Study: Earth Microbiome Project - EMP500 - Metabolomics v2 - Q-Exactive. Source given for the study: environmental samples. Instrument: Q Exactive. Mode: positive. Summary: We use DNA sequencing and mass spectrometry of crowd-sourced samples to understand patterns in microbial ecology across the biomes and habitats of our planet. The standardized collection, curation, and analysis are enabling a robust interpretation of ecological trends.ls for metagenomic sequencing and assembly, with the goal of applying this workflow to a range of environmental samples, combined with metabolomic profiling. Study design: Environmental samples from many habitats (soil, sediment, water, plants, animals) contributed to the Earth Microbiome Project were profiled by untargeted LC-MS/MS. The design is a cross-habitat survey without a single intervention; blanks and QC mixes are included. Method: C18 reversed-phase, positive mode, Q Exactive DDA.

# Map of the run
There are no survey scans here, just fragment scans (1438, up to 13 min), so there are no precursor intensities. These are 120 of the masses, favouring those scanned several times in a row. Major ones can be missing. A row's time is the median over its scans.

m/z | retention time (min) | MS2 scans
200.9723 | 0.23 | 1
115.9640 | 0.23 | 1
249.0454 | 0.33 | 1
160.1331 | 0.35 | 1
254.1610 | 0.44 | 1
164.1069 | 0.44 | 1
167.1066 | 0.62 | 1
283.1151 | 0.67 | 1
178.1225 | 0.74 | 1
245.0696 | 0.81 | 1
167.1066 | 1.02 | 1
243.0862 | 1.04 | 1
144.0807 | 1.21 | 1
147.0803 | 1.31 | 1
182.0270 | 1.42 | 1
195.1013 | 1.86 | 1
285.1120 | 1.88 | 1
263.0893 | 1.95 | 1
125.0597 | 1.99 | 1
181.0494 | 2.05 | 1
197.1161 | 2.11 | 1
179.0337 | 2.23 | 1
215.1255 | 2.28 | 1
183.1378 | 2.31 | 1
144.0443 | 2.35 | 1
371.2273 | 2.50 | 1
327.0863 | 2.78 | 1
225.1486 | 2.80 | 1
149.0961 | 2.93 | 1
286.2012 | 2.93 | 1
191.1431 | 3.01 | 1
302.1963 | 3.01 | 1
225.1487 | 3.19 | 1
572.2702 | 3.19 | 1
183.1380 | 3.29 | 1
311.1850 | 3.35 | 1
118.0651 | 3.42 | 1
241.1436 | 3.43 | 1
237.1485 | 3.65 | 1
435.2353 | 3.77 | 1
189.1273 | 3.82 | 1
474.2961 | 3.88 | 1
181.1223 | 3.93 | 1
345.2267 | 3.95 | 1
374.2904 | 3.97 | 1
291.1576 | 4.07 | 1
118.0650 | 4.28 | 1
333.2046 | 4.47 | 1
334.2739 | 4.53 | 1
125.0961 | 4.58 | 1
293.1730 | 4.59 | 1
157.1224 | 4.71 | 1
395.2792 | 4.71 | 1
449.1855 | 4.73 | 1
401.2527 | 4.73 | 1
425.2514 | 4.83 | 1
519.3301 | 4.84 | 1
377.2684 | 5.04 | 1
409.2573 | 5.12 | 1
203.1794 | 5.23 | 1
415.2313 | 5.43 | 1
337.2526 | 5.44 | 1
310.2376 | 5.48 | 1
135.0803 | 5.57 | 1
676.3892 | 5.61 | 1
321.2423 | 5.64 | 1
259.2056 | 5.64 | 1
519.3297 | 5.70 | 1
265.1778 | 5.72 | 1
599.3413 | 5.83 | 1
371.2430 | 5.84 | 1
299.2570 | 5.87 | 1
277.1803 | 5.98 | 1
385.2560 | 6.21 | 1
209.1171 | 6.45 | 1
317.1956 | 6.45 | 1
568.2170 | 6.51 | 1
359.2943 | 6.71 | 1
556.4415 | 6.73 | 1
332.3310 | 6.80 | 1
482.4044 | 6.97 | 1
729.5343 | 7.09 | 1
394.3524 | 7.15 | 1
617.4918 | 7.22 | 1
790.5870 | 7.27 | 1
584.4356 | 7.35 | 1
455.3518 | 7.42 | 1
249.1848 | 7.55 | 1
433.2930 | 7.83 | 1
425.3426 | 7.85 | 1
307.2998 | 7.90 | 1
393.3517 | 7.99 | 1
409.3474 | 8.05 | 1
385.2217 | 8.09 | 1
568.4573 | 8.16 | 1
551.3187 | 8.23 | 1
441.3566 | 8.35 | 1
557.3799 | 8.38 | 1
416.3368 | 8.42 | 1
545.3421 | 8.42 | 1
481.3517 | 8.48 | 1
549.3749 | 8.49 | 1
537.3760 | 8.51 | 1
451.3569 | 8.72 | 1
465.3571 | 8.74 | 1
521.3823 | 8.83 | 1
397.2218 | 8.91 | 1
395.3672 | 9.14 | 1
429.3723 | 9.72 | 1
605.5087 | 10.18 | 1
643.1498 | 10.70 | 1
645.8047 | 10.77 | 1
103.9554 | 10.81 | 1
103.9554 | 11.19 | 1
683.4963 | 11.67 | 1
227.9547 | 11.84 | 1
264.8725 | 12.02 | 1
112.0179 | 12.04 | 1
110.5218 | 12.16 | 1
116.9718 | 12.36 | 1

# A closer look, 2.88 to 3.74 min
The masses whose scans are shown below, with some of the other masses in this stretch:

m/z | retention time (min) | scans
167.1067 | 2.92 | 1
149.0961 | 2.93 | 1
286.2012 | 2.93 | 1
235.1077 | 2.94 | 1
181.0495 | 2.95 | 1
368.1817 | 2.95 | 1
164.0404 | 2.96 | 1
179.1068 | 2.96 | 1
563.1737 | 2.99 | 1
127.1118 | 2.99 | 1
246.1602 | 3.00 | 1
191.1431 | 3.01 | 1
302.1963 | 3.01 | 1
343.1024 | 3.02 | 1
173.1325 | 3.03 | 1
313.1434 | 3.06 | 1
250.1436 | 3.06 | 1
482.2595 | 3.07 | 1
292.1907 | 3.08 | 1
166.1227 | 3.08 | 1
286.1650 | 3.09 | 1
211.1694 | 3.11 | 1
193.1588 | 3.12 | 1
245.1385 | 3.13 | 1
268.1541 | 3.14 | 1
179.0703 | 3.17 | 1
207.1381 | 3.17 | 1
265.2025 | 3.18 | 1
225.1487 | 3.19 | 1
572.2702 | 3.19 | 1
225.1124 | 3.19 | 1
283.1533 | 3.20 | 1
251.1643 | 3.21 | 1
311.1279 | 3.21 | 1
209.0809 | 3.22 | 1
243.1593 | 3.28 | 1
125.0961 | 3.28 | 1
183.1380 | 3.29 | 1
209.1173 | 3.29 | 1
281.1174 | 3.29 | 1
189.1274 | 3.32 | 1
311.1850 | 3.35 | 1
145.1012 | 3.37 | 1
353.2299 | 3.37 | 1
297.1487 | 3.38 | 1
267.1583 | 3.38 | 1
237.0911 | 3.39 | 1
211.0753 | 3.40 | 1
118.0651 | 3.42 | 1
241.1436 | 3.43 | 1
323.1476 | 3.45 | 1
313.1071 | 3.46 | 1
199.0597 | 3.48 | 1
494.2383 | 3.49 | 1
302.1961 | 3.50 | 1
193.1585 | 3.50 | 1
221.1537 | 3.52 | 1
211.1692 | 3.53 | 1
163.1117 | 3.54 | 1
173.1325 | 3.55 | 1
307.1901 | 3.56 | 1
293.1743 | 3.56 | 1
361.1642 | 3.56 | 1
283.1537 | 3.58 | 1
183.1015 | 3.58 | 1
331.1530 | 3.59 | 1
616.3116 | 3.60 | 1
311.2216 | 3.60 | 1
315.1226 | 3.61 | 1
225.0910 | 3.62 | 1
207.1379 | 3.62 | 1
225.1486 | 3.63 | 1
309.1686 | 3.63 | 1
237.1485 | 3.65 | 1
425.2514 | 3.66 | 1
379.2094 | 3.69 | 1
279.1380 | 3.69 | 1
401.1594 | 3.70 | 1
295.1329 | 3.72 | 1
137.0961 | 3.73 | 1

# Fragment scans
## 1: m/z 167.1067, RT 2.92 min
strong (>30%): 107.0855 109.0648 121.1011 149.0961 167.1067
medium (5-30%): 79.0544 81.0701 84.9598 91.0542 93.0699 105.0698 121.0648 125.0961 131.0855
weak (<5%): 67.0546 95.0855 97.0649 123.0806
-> Composition C10H15O2+; not identified further. Confidence 1.00.
Peak assignments: 67.0546 = C5H7+; 79.0544 = C6H7+ (loss of C4H8O2); 81.0701 = C6H9+ (loss of C4H6O2); 91.0542 = C7H7+ (loss of C3H8O2); 93.0699 = C7H9+ (loss of C3H6O2); 95.0855 = C7H11+ (loss of C3H4O2); 97.0649 = C6H9O+ (loss of C4H6O); 105.0698 = C8H9+ (loss of C2H6O2); 107.0855 = C8H11+ (loss of C2H4O2); 109.0648 = C7H9O+ (loss of C3H6O); 121.0648 = C8H9O+ (loss of C2H6O); 123.0806 = C8H11O+ (loss of C2H4O); 125.0961 = C8H13O+ (loss of C2H2O); 131.0855 = C10H11+ (loss of 2 H2O); 149.0961 = C10H13O+ (loss of H2O); 167.1067 = precursor

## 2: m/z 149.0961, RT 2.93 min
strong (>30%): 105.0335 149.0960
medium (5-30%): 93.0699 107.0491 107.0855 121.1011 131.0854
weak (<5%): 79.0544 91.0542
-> Composition C10H13O+; not identified further. Confidence 1.00.
Peak assignments: 79.0544 = C6H7+ (loss of C4H6O); 91.0542 = C7H7+ (loss of C3H6O); 93.0699 = C7H9+ (loss of C3H4O); 105.0335 = C7H5O+ (loss of C3H8); 107.0491 = C7H7O+ (loss of C3H6); 107.0855 = C8H11+ (loss of C2H2O); 131.0854 = C10H11+ (loss of H2O); 149.0960 = precursor

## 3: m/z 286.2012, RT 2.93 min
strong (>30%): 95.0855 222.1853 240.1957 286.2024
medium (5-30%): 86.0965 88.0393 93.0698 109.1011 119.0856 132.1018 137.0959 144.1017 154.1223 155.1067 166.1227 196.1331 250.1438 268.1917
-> Composition C15H28NO4+; not identified further. Confidence 1.00. Class: Carboxylic acids and derivatives.
Peak assignments: 86.0965 = C5H12N+; 88.0393 = C3H6NO2+; 93.0698 = C7H9+; 95.0855 = C7H11+; 109.1011 = C8H13+; 119.0856 = C9H11+; 132.1018 = C6H14NO2+; 137.0959 = C9H13O+; 144.1017 = C7H14NO2+; 154.1223 = C9H16NO+; 155.1067 = C9H15O2+; 166.1227 = C10H16NO+; 196.1331 = C11H18NO2+ (loss of C4H10O2); 222.1853 = C14H24NO+ (loss of CH2O2 + H2O); 240.1957 = C14H26NO2+ (loss of CH2O2); 286.2024 = precursor

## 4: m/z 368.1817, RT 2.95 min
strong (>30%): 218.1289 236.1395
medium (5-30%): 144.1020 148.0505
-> Ion C17H26N3O6+, likely [M+H]+ of C17H25N3O6; structure open. Confidence 0.97. Class: Pyrimidine nucleosides.
Candidates for C17H25N3O6 [M+H]+, with the chance of each: CCCCCC(O)c1cnc2ccn(C3OC(CO)C(O)C3O)c(=O)n12 (in silico): 0.15; other: 0.85
Peak assignments: 144.1020 = C7H14NO2+; 148.0505 = C7H6N3O+; 218.1289 = C12H16N3O+; 236.1395 = C12H18N3O2+

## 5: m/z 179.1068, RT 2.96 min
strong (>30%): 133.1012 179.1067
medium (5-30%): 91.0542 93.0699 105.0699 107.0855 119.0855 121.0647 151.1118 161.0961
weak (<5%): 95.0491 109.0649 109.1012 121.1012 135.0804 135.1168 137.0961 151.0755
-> Level 3: related to the [M+H-2H2O]+ ion of Dihydrojasmonic Acid, CCCCCC1C(=O)CCC1CC(=O)O, with +O -CH2 (+1.9793 Da). Ion formula C11H15O2+. Treat the relationship as a lead only.
Peak assignments: 91.0542 = C7H7+ (loss of C4H8O2); 93.0699 = C7H9+ (loss of C4H6O2); 95.0491 = C6H7O+ (loss of C5H8O); 105.0699 = C8H9+ (loss of C3H6O2); 107.0855 = C8H11+ (loss of C3H4O2); 109.0649 = C7H9O+ (loss of C4H6O); 109.1012 = C8H13+ (loss of C3H2O2); 119.0855 = C9H11+ (loss of C2H4O2); 121.0647 = C8H9O+ (loss of C3H6O); 133.1012 = C10H13+ (loss of CH2O2); 135.0804 = C9H11O+ (loss of C2H4O); 135.1168 = C10H15+ (loss of CO2); 137.0961 = C9H13O+ (loss of C2H2O); 151.0755 = C9H11O2+ (loss of C2H4); 151.1118 = C10H15O+ (loss of CO); 161.0961 = C11H13O+ (loss of H2O); 179.1067 = precursor

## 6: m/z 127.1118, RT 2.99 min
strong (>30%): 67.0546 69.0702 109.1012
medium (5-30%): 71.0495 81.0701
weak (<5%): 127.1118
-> Composition C8H15O+; not identified further. Confidence 1.00.
Candidates for C8H14O [M+H]+, with the chance of each: sulcatone, CC(=O)CCC=C(C)C: 0.17; 5-Octen-2-one, CCC=CCCC(C)=O: 0.05; 5-Methyl-5-hepten-2-one, CC=C(C)CCC(C)=O: 0.05; other: 0.73
Peak assignments: 67.0546 = C5H7+ (loss of C3H8O); 69.0702 = C5H9+ (loss of C3H6O); 71.0495 = C4H7O+ (loss of C4H8); 81.0701 = C6H9+ (loss of C2H6O); 109.1012 = C8H13+ (loss of H2O); 127.1118 = precursor

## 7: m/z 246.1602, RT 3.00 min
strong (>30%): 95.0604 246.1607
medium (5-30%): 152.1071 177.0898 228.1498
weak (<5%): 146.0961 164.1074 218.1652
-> Composition C14H20N3O+; not identified further. Confidence 0.98.
Peak assignments: 95.0604 = C5H7N2+; 146.0961 = C10H12N+; 152.1071 = C9H14NO+ (loss of C5H6N2); 164.1074 = C10H14NO+ (loss of C4H6N2); 177.0898 = C9H11N3O+•; 218.1652 = C13H20N3+ (loss of CO); 228.1498 = C14H18N3+ (loss of H2O); 246.1607 = precursor

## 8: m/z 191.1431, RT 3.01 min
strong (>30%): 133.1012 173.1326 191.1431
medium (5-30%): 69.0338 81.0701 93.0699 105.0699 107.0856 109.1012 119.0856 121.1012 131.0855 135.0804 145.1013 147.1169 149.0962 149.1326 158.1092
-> Composition C13H19O+; not identified further. Confidence 1.00.
Peak assignments: 69.0338 = C4H5O+; 81.0701 = C6H9+; 93.0699 = C7H9+ (loss of C6H10O); 105.0699 = C8H9+ (loss of C5H10O); 107.0856 = C8H11+ (loss of C5H8O); 109.1012 = C8H13+ (loss of C5H6O); 119.0856 = C9H11+ (loss of C4H8O); 131.0855 = C10H11+ (loss of C3H8O); 133.1012 = C10H13+ (loss of C3H6O); 135.0804 = C9H11O+ (loss of C4H8); 145.1013 = C11H13+ (loss of C2H6O); 147.1169 = C11H15+ (loss of C2H4O); 149.0962 = C10H13O+ (loss of C3H6); 149.1326 = C11H17+ (loss of C2H2O); 158.1092 = C12H14+•; 173.1326 = C13H17+ (loss of H2O); 191.1431 = precursor

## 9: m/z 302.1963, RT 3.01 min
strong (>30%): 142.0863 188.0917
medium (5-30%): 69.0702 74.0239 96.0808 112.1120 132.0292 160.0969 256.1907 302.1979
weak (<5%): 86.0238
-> Ion C15H28NO5+, likely [M+H]+ of C15H27NO5; structure open. Confidence 0.95. Class: Carboxylic acids and derivatives.
Peak assignments: 69.0702 = C5H9+; 74.0239 = C2H4NO2+; 86.0238 = C3H4NO2+; 96.0808 = C6H10N+; 112.1120 = C7H14N+; 132.0292 = C4H6NO4+; 142.0863 = C7H12NO2+; 160.0969 = C7H14NO3+; 188.0917 = C8H14NO4+; 256.1907 = C14H26NO3+ (loss of CH2O2); 302.1979 = precursor

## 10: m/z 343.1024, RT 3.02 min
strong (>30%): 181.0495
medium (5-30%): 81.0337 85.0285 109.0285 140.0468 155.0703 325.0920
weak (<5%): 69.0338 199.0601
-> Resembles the [M+H-H2O]+ spectrum of Glucopyranose, 1-O-[(2E)-3-(2-hydroxyphenyl)-1-oxo-2-propen-1-yl]- (O=C(C=Cc1ccccc1O)OC1OC(CO)C(O)C(O)C1O, m/z 309.0969); the precursor differs by +H2O2. That gives C15H19O9+. The link is tentative.
Peak assignments: 69.0338 = C4H5O+; 81.0337 = C5H5O+; 85.0285 = C4H5O2+; 109.0285 = C6H5O2+; 181.0495 = C9H9O4+; 199.0601 = C9H11O5+; 325.0920 = C15H17O8+ (loss of H2O)

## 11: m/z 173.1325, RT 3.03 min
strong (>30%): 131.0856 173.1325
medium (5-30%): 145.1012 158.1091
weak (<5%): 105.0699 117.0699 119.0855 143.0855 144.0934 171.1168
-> Composition C13H17+; not identified further. Confidence 1.00.
Peak assignments: 105.0699 = C8H9+ (loss of C5H8); 117.0699 = C9H9+ (loss of C4H8); 119.0855 = C9H11+ (loss of C4H6); 131.0856 = C10H11+ (loss of C3H6); 143.0855 = C11H11+ (loss of C2H6); 145.1012 = C11H13+ (loss of C2H4); 158.1091 = C12H14+•; 173.1325 = precursor

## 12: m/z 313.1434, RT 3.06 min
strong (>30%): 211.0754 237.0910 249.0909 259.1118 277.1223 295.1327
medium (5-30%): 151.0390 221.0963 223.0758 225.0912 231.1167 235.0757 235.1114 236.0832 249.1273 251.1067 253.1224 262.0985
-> Composition C19H21O4+; not identified further. Confidence 1.00.
Peak assignments: 151.0390 = C8H7O3+; 211.0754 = C14H11O2+; 221.0963 = C16H13O+ (loss of C3H8O3); 223.0758 = C15H11O2+ (loss of C4H10O2); 225.0912 = C15H13O2+ (loss of C4H8O2); 231.1167 = C18H15+; 235.0757 = C16H11O2+; 235.1114 = C17H15O+ (loss of C2H6O3); 236.0832 = C16H12O2+•; 237.0910 = C16H13O2+ (loss of C3H8O2); 249.0909 = C17H13O2+; 249.1273 = C18H17O+ (loss of CH2O2 + H2O); 251.1067 = C17H15O2+ (loss of C2H6O2); 253.1224 = C17H17O2+ (loss of C2H4O2); 259.1118 = C19H15O+ (loss of 3 H2O); 262.0985 = C18H14O2+•; 277.1223 = C19H17O2+ (loss of 2 H2O); 295.1327 = C19H19O3+ (loss of H2O)

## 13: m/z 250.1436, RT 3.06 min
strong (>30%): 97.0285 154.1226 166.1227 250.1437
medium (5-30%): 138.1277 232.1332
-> Composition C14H20NO3+; not identified further. Confidence 0.99.
Peak assignments: 97.0285 = C5H5O2+; 138.1277 = C9H16N+; 154.1226 = C9H16NO+ (loss of C5H4O2); 166.1227 = C10H16NO+ (loss of C4H4O2); 232.1332 = C14H18NO2+ (loss of H2O); 250.1437 = precursor

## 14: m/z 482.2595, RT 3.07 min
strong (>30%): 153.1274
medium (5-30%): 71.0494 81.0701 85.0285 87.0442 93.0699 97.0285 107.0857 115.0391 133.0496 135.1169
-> Ion C21H40NO11+, likely [M+NH4]+ of C21H36O11; structure open. Confidence 0.98.
Candidates for C21H36O11 [M+NH4]+, with the chance of each: C=CC1(C)CCC(C(C)(C)OC2OC(COC3OCC(O)(CO)C3O)C(O)C(O)C2O)O1: 0.13; CC1(C)C2CCC(O)(COC3OC(COC4OCC(O)(CO)C4O)C(O)C(O)C3O)C1C2: 0.04; CC1(C)OC2(C)CCC1CC2OC1OC(COC2OCC(O)(CO)C2O)C(O)C(O)C1O: 0.04; Linalool oxide D 3-[apiosyl-(1->6)-glucoside], C=CC1(C)CCC(OC2OC(COC3OCC(O)(CO)C3O)C(O)C(O)C2O)C(C)(C)O1: 0.04; other: 0.75
Peak assignments: 71.0494 = C4H7O+; 81.0701 = C6H9+; 85.0285 = C4H5O2+; 87.0442 = C4H7O2+; 93.0699 = C7H9+; 97.0285 = C5H5O2+; 107.0857 = C8H11+; 115.0391 = C5H7O3+; 133.0496 = C5H9O4+; 135.1169 = C10H15+; 153.1274 = C10H17O+

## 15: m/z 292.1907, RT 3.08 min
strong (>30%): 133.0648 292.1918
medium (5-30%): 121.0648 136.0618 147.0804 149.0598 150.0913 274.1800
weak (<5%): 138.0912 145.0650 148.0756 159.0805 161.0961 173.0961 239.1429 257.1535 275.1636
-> Composition C17H26NO3+; not identified further. Confidence 1.00.
Peak assignments: 121.0648 = C8H9O+; 133.0648 = C9H9O+; 138.0912 = C8H12NO+; 145.0650 = C10H9O+; 147.0804 = C10H11O+; 148.0756 = C9H10NO+; 149.0598 = C9H9O2+; 150.0913 = C9H12NO+; 159.0805 = C11H11O+; 161.0961 = C11H13O+; 173.0961 = C12H13O+; 239.1429 = C17H19O+ (loss of 2 H2O + NH3); 257.1535 = C17H21O2+ (loss of H2O + NH3); 274.1800 = C17H24NO2+ (loss of H2O); 275.1636 = C17H23O3+ (loss of NH3); 292.1918 = precursor

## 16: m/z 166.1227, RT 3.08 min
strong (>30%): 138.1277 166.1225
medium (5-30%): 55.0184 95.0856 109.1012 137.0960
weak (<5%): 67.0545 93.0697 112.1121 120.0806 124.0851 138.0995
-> Composition C10H16NO+; not identified further. Confidence 0.99.
Candidates for C10H17NO2 [M+H-H2O]+, with the chance of each: 2-azaspiro[4.5]decane-4-carboxylic acid, O=C(O)C1CNCC12CCCCC2: 0.45; 9-methyl-2-azaspiro[4.4]nonane-4-carboxylic acid, CC1CCCC12CNCC2C(=O)O: 0.03; other: 0.52
Peak assignments: 55.0184 = C3H3O+; 67.0545 = C5H7+ (loss of C5H9NO); 93.0697 = C7H9+ (loss of C3H7NO); 95.0856 = C7H11+ (loss of C3H5NO); 109.1012 = C8H13+ (loss of C2H3NO); 112.1121 = C7H14N+ (loss of C3H2O); 120.0806 = C8H10N+ (loss of C2H6O); 137.0960 = C9H13O+ (loss of CH3N); 138.1277 = C9H16N+ (loss of CO); 166.1225 = precursor

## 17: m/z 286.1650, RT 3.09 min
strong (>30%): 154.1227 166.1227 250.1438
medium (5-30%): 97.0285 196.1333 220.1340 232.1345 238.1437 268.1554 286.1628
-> Ion C14H24NO5+, likely [M+H]+ of C14H23NO5; structure open. Confidence 0.95.
Peak assignments: 97.0285 = C5H5O2+; 154.1227 = C9H16NO+; 166.1227 = C10H16NO+; 196.1333 = C11H18NO2+ (loss of C3H6O3); 220.1340 = C13H18NO2+; 238.1437 = C13H20NO3+ (loss of CH4O2); 250.1438 = C14H20NO3+ (loss of 2 H2O); 286.1628 = precursor

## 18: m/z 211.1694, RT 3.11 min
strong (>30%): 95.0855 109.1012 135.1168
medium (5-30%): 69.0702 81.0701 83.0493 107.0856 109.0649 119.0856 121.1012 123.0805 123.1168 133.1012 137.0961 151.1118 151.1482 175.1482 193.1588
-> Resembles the [M+H-H2O]+ spectrum of 12-Hydroxy lauric acid (O=C(O)CCCCCCCCCCCO, m/z 199.1693); the precursor differs by +C. That gives C13H23O2+. The link is tentative.
Peak assignments: 69.0702 = C5H9+; 81.0701 = C6H9+; 83.0493 = C5H7O+; 95.0855 = C7H11+; 107.0856 = C8H11+; 109.0649 = C7H9O+; 109.1012 = C8H13+; 123.0805 = C8H11O+ (loss of C5H12O); 123.1168 = C9H15+ (loss of C4H8O2); 133.1012 = C10H13+; 135.1168 = C10H15+ (loss of C3H8O2); 137.0961 = C9H13O+ (loss of C4H10O); 151.1118 = C10H15O+ (loss of C3H8O); 151.1482 = C11H19+ (loss of C2H4O2); 175.1482 = C13H19+ (loss of 2 H2O); 193.1588 = C13H21O+ (loss of H2O)

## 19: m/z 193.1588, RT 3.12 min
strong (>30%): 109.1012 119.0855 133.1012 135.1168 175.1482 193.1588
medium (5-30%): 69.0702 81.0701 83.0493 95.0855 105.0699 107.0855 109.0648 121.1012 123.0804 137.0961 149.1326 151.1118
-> Composition C13H21O+; not identified further. Confidence 1.00.
Peak assignments: 69.0702 = C5H9+; 81.0701 = C6H9+; 83.0493 = C5H7O+; 95.0855 = C7H11+ (loss of C6H10O); 105.0699 = C8H9+ (loss of C5H12O); 107.0855 = C8H11+ (loss of C5H10O); 109.0648 = C7H9O+ (loss of C6H12); 109.1012 = C8H13+ (loss of C5H8O); 119.0855 = C9H11+ (loss of C4H10O); 123.0804 = C8H11O+ (loss of C5H10); 133.1012 = C10H13+ (loss of C3H8O); 135.1168 = C10H15+ (loss of C3H6O); 137.0961 = C9H13O+ (loss of C4H8); 149.1326 = C11H17+ (loss of C2H4O); 151.1118 = C10H15O+ (loss of C3H6); 175.1482 = C13H19+ (loss of H2O); 193.1588 = precursor

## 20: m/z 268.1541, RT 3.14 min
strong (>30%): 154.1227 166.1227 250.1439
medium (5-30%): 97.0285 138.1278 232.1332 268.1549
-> Comes out with scan 17, and the two masses fit one molecule, C14H23NO5, as [M+H]+ there and [M+H-H2O]+ here. That would make the ion C14H22NO4+.
Peak assignments: 97.0285 = C5H5O2+; 138.1278 = C9H16N+; 154.1227 = C9H16NO+; 166.1227 = C10H16NO+; 232.1332 = C14H18NO2+ (loss of 2 H2O); 250.1439 = C14H20NO3+ (loss of H2O); 268.1549 = precursor

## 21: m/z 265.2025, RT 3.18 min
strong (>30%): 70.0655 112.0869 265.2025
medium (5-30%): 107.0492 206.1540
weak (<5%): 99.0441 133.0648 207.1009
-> Formula candidates: C14H25N4O+ 0.44. Fragments with one fitting formula: 112.0869 C5H10N3+, 70.0655 C4H8N+. Possible markers: 70.0655 (proline immonium).

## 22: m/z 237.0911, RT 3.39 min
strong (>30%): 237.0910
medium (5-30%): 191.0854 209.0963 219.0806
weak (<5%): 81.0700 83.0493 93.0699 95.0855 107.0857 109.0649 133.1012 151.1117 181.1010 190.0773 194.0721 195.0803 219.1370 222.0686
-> Composition C16H13O2+; not identified further. Confidence 1.00.
Peak assignments: 83.0493 = C5H7O+; 181.1010 = C14H13+ (loss of C2O2); 191.0854 = C15H11+ (loss of CH2O2); 195.0803 = C14H11O+ (loss of C2H2O); 209.0963 = C15H13O+ (loss of CO); 219.0806 = C16H11O+ (loss of H2O); 237.0910 = precursor

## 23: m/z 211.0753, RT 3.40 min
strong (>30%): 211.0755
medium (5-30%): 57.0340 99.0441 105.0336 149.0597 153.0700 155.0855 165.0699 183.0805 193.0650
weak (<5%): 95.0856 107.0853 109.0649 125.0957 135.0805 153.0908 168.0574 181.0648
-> Composition C14H11O2+; not identified further. Confidence 1.00.
Peak assignments: 57.0340 = C3H5O+; 105.0336 = C7H5O+; 153.0700 = C12H9+ (loss of C2H2O2); 155.0855 = C12H11+ (loss of C2O2); 165.0699 = C13H9+ (loss of CH2O2); 168.0574 = C12H8O+•; 181.0648 = C13H9O+ (loss of CH2O); 183.0805 = C13H11O+ (loss of CO); 193.0650 = C14H9O+ (loss of H2O); 211.0755 = precursor

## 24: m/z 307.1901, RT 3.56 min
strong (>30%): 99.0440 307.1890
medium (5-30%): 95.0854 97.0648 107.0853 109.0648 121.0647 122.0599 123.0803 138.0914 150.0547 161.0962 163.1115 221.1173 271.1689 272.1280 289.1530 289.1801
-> Composition C18H27O4+; not identified further. Confidence 0.97.
Peak assignments: 95.0854 = C7H11+; 97.0648 = C6H9O+; 99.0440 = C5H7O2+; 107.0853 = C8H11+; 109.0648 = C7H9O+; 121.0647 = C8H9O+; 123.0803 = C8H11O+; 161.0962 = C11H13O+; 163.1115 = C11H15O+; 221.1173 = C13H17O3+ (loss of C5H10O); 271.1689 = C18H23O2+ (loss of 2 H2O); 289.1801 = C18H25O3+ (loss of H2O); 307.1890 = precursor

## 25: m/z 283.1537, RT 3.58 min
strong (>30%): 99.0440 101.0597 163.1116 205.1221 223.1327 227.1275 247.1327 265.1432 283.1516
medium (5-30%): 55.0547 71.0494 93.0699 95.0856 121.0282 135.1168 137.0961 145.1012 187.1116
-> Composition C15H23O5+; not identified further. Confidence 1.00.
Peak assignments: 55.0547 = C4H7+; 71.0494 = C4H7O+; 93.0699 = C7H9+; 95.0856 = C7H11+; 99.0440 = C5H7O2+; 101.0597 = C5H9O2+; 121.0282 = C7H5O2+; 135.1168 = C10H15+; 137.0961 = C9H13O+; 145.1012 = C11H13+; 163.1116 = C11H15O+; 187.1116 = C13H15O+; 205.1221 = C13H17O2+ (loss of C2H6O3); 223.1327 = C13H19O3+ (loss of C2H4O2); 227.1275 = C12H19O4+ (loss of C3H4O); 247.1327 = C15H19O3+ (loss of 2 H2O); 265.1432 = C15H21O4+ (loss of H2O); 283.1516 = precursor

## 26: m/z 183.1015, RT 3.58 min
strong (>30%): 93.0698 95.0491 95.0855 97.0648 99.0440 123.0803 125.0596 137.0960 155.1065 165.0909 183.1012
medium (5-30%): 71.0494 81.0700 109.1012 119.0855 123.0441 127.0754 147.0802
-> Composition C10H15O3+; not identified further. Confidence 1.00.
Peak assignments: 71.0494 = C4H7O+; 81.0700 = C6H9+; 93.0698 = C7H9+ (loss of C3H6O3); 95.0491 = C6H7O+ (loss of C4H8O2); 95.0855 = C7H11+ (loss of C3H4O3); 97.0648 = C6H9O+ (loss of C4H6O2); 99.0440 = C5H7O2+ (loss of C5H8O); 109.1012 = C8H13+ (loss of C2H2O3); 119.0855 = C9H11+ (loss of CH2O2 + H2O); 123.0441 = C7H7O2+ (loss of C3H8O); 123.0803 = C8H11O+ (loss of C2H4O2); 125.0596 = C7H9O2+ (loss of C3H6O); 127.0754 = C7H11O2+ (loss of C3H4O); 137.0960 = C9H13O+ (loss of CH2O2); 147.0802 = C10H11O+ (loss of 2 H2O); 155.1065 = C9H15O2+ (loss of CO); 165.0909 = C10H13O2+ (loss of H2O); 183.1012 = precursor

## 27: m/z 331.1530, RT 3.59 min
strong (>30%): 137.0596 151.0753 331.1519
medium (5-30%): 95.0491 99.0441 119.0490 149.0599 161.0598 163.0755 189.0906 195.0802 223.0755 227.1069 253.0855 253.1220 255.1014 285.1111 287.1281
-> Ion C19H23O5+, likely [M+H]+ of C19H22O5; structure open. Confidence 0.93.
Peak assignments: 95.0491 = C6H7O+; 99.0441 = C5H7O2+; 119.0490 = C8H7O+; 137.0596 = C8H9O2+; 149.0599 = C9H9O2+; 151.0753 = C9H11O2+; 161.0598 = C10H9O2+; 163.0755 = C10H11O2+; 189.0906 = C12H13O2+; 195.0802 = C14H11O+; 227.1069 = C15H15O2+; 253.0855 = C16H13O3+; 253.1220 = C17H17O2+ (loss of C2H6O3); 255.1014 = C16H15O3+ (loss of C3H8O2); 285.1111 = C17H17O4+ (loss of C2H6O); 287.1281 = C17H19O4+ (loss of C2H4O); 331.1519 = precursor

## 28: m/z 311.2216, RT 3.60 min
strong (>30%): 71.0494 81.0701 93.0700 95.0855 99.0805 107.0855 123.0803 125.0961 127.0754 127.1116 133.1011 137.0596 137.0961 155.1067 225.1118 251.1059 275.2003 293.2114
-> Composition C18H31O4+; not identified further. Confidence 0.99.
Peak assignments: 71.0494 = C4H7O+; 81.0701 = C6H9+; 93.0700 = C7H9+; 95.0855 = C7H11+; 99.0805 = C6H11O+; 107.0855 = C8H11+; 123.0803 = C8H11O+; 125.0961 = C8H13O+; 127.0754 = C7H11O2+; 127.1116 = C8H15O+; 133.1011 = C10H13+; 137.0596 = C8H9O2+; 137.0961 = C9H13O+; 155.1067 = C9H15O2+; 225.1118 = C12H17O4+ (loss of C6H14); 275.2003 = C18H27O2+ (loss of 2 H2O); 293.2114 = C18H29O3+ (loss of H2O)

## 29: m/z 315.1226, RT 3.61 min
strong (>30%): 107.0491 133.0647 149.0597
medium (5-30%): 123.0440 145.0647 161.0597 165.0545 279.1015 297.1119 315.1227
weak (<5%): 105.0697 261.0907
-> Composition C18H19O5+; not identified further. Confidence 1.00. Class: Furanoid lignans.
Peak assignments: 105.0697 = C8H9+; 107.0491 = C7H7O+; 123.0440 = C7H7O2+; 133.0647 = C9H9O+; 145.0647 = C10H9O+; 149.0597 = C9H9O2+; 161.0597 = C10H9O2+; 165.0545 = C9H9O3+; 261.0907 = C18H13O2+ (loss of 3 H2O); 279.1015 = C18H15O3+ (loss of 2 H2O); 297.1119 = C18H17O4+ (loss of H2O); 315.1227 = precursor

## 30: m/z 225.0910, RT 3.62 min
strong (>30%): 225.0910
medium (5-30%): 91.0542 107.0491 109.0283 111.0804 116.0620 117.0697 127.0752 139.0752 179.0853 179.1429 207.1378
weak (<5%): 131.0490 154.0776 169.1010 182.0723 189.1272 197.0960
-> Composition C15H13O2+; not identified further. Confidence 1.00.
Peak assignments: 91.0542 = C7H7+; 107.0491 = C7H7O+; 109.0283 = C6H5O2+; 116.0620 = C9H8+•; 117.0697 = C9H9+; 131.0490 = C9H7O+ (loss of C6H6O); 154.0776 = C12H10+•; 169.1010 = C13H13+ (loss of C2O2); 179.0853 = C14H11+ (loss of CH2O2); 182.0723 = C13H10O+•; 197.0960 = C14H13O+ (loss of CO); 225.0910 = precursor

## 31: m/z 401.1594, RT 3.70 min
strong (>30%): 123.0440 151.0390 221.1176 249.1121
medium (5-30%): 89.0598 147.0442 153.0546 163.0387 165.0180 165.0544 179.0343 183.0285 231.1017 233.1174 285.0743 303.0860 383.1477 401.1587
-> Composition C22H25O7+; not identified further. Confidence 0.99. Class: Flavonoids.
Peak assignments: 89.0598 = C4H9O2+; 123.0440 = C7H7O2+; 147.0442 = C9H7O2+; 151.0390 = C8H7O3+; 153.0546 = C8H9O3+; 163.0387 = C9H7O3+; 165.0180 = C8H5O4+; 165.0544 = C9H9O3+; 179.0343 = C9H7O4+; 183.0285 = C8H7O5+; 221.1176 = C13H17O3+; 231.1017 = C14H15O3+; 233.1174 = C14H17O3+; 249.1121 = C14H17O4+; 303.0860 = C16H15O6+ (loss of C6H10O); 383.1477 = C22H23O6+ (loss of H2O); 401.1587 = precursor

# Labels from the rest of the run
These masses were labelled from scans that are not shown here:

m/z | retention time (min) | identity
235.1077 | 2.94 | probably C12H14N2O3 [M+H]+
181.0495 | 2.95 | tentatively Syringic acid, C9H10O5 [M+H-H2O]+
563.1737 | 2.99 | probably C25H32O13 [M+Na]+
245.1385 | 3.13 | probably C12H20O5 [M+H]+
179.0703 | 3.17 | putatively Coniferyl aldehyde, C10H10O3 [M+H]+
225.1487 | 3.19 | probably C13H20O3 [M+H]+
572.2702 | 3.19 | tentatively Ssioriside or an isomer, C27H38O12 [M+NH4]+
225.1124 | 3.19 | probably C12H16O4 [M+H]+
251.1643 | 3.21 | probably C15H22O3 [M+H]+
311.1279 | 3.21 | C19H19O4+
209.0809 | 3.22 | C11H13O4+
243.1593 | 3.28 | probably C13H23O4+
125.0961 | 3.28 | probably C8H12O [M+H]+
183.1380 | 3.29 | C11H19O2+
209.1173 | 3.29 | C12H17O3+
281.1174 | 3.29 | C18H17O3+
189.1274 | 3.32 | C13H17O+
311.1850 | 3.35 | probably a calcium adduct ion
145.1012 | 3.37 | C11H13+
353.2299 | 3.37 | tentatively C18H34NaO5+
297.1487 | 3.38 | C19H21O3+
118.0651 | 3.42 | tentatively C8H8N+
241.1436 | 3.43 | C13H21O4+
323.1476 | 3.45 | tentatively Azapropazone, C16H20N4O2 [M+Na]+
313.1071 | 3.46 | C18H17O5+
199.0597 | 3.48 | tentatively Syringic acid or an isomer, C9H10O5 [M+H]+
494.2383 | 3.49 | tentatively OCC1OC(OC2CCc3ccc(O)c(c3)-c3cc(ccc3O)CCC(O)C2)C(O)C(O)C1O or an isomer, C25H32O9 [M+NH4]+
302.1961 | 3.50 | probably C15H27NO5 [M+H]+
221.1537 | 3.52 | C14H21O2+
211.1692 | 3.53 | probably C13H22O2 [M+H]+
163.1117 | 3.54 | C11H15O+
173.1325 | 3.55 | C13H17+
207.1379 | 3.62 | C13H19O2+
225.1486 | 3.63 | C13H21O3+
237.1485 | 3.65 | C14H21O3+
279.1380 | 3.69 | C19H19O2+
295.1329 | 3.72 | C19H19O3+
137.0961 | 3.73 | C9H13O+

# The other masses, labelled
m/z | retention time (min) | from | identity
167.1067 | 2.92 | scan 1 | C10H15O2+
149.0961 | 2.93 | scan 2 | C10H13O+
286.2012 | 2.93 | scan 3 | C15H28NO4+
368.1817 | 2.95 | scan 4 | probably C17H25N3O6 [M+H]+
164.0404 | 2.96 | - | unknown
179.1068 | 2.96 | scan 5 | C11H15O2+
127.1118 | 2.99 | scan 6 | C8H15O+
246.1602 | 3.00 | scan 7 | C14H20N3O+
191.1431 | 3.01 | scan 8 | C13H19O+
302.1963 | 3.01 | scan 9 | probably C15H27NO5 [M+H]+
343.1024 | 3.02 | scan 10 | C15H19O9+
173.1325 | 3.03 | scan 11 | C13H17+
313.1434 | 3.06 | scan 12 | C19H21O4+
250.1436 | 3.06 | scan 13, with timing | probably [M+H-2H2O]+ of the molecule that gives 286.1650 (C14H23NO5)
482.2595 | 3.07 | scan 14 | probably C21H36O11 [M+NH4]+
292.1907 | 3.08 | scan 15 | C17H26NO3+
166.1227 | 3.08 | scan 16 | C10H16NO+
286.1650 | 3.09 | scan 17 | probably C14H23NO5 [M+H]+
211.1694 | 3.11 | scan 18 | C13H23O2+
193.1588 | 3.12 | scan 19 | C13H21O+
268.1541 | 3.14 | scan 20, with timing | probably [M+H-H2O]+ of the molecule that gives 286.1650 (C14H23NO5)
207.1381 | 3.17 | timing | probably [M+H-H2O]+ of the molecule that gives 225.1487 (C13H20O3)
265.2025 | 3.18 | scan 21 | unknown
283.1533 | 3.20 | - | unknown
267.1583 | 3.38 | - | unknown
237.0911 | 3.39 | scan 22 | C16H13O2+
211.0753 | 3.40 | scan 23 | C14H11O2+
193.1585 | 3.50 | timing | probably [M+H-H2O]+ of the molecule that gives 211.1692 (C13H22O2)
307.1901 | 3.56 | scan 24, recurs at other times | C18H27O4+ (perhaps background, or a peak's tail)
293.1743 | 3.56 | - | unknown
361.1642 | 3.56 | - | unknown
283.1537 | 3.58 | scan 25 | C15H23O5+
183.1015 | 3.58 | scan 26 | C10H15O3+
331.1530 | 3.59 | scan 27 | probably C19H22O5 [M+H]+
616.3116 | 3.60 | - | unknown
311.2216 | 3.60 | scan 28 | C18H31O4+
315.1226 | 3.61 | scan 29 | C18H19O5+
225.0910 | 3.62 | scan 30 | C15H13O2+
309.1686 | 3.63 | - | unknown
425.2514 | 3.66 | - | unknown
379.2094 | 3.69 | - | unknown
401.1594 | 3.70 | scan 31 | C22H25O7+

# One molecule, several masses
- At 3.09 min, 3 masses probably come from one molecule, C14H23NO5: 286.1650 [M+H]+, 268.1541 [M+H-H2O]+ and 250.1436 [M+H-2H2O]+.
- At 3.19 min, 2 masses probably come from one molecule, C13H20O3: 225.1487 [M+H]+ and 207.1381 [M+H-H2O]+.
- At 3.53 min, 2 masses probably come from one molecule, C13H22O2: 211.1692 [M+H]+ and 193.1585 [M+H-H2O]+.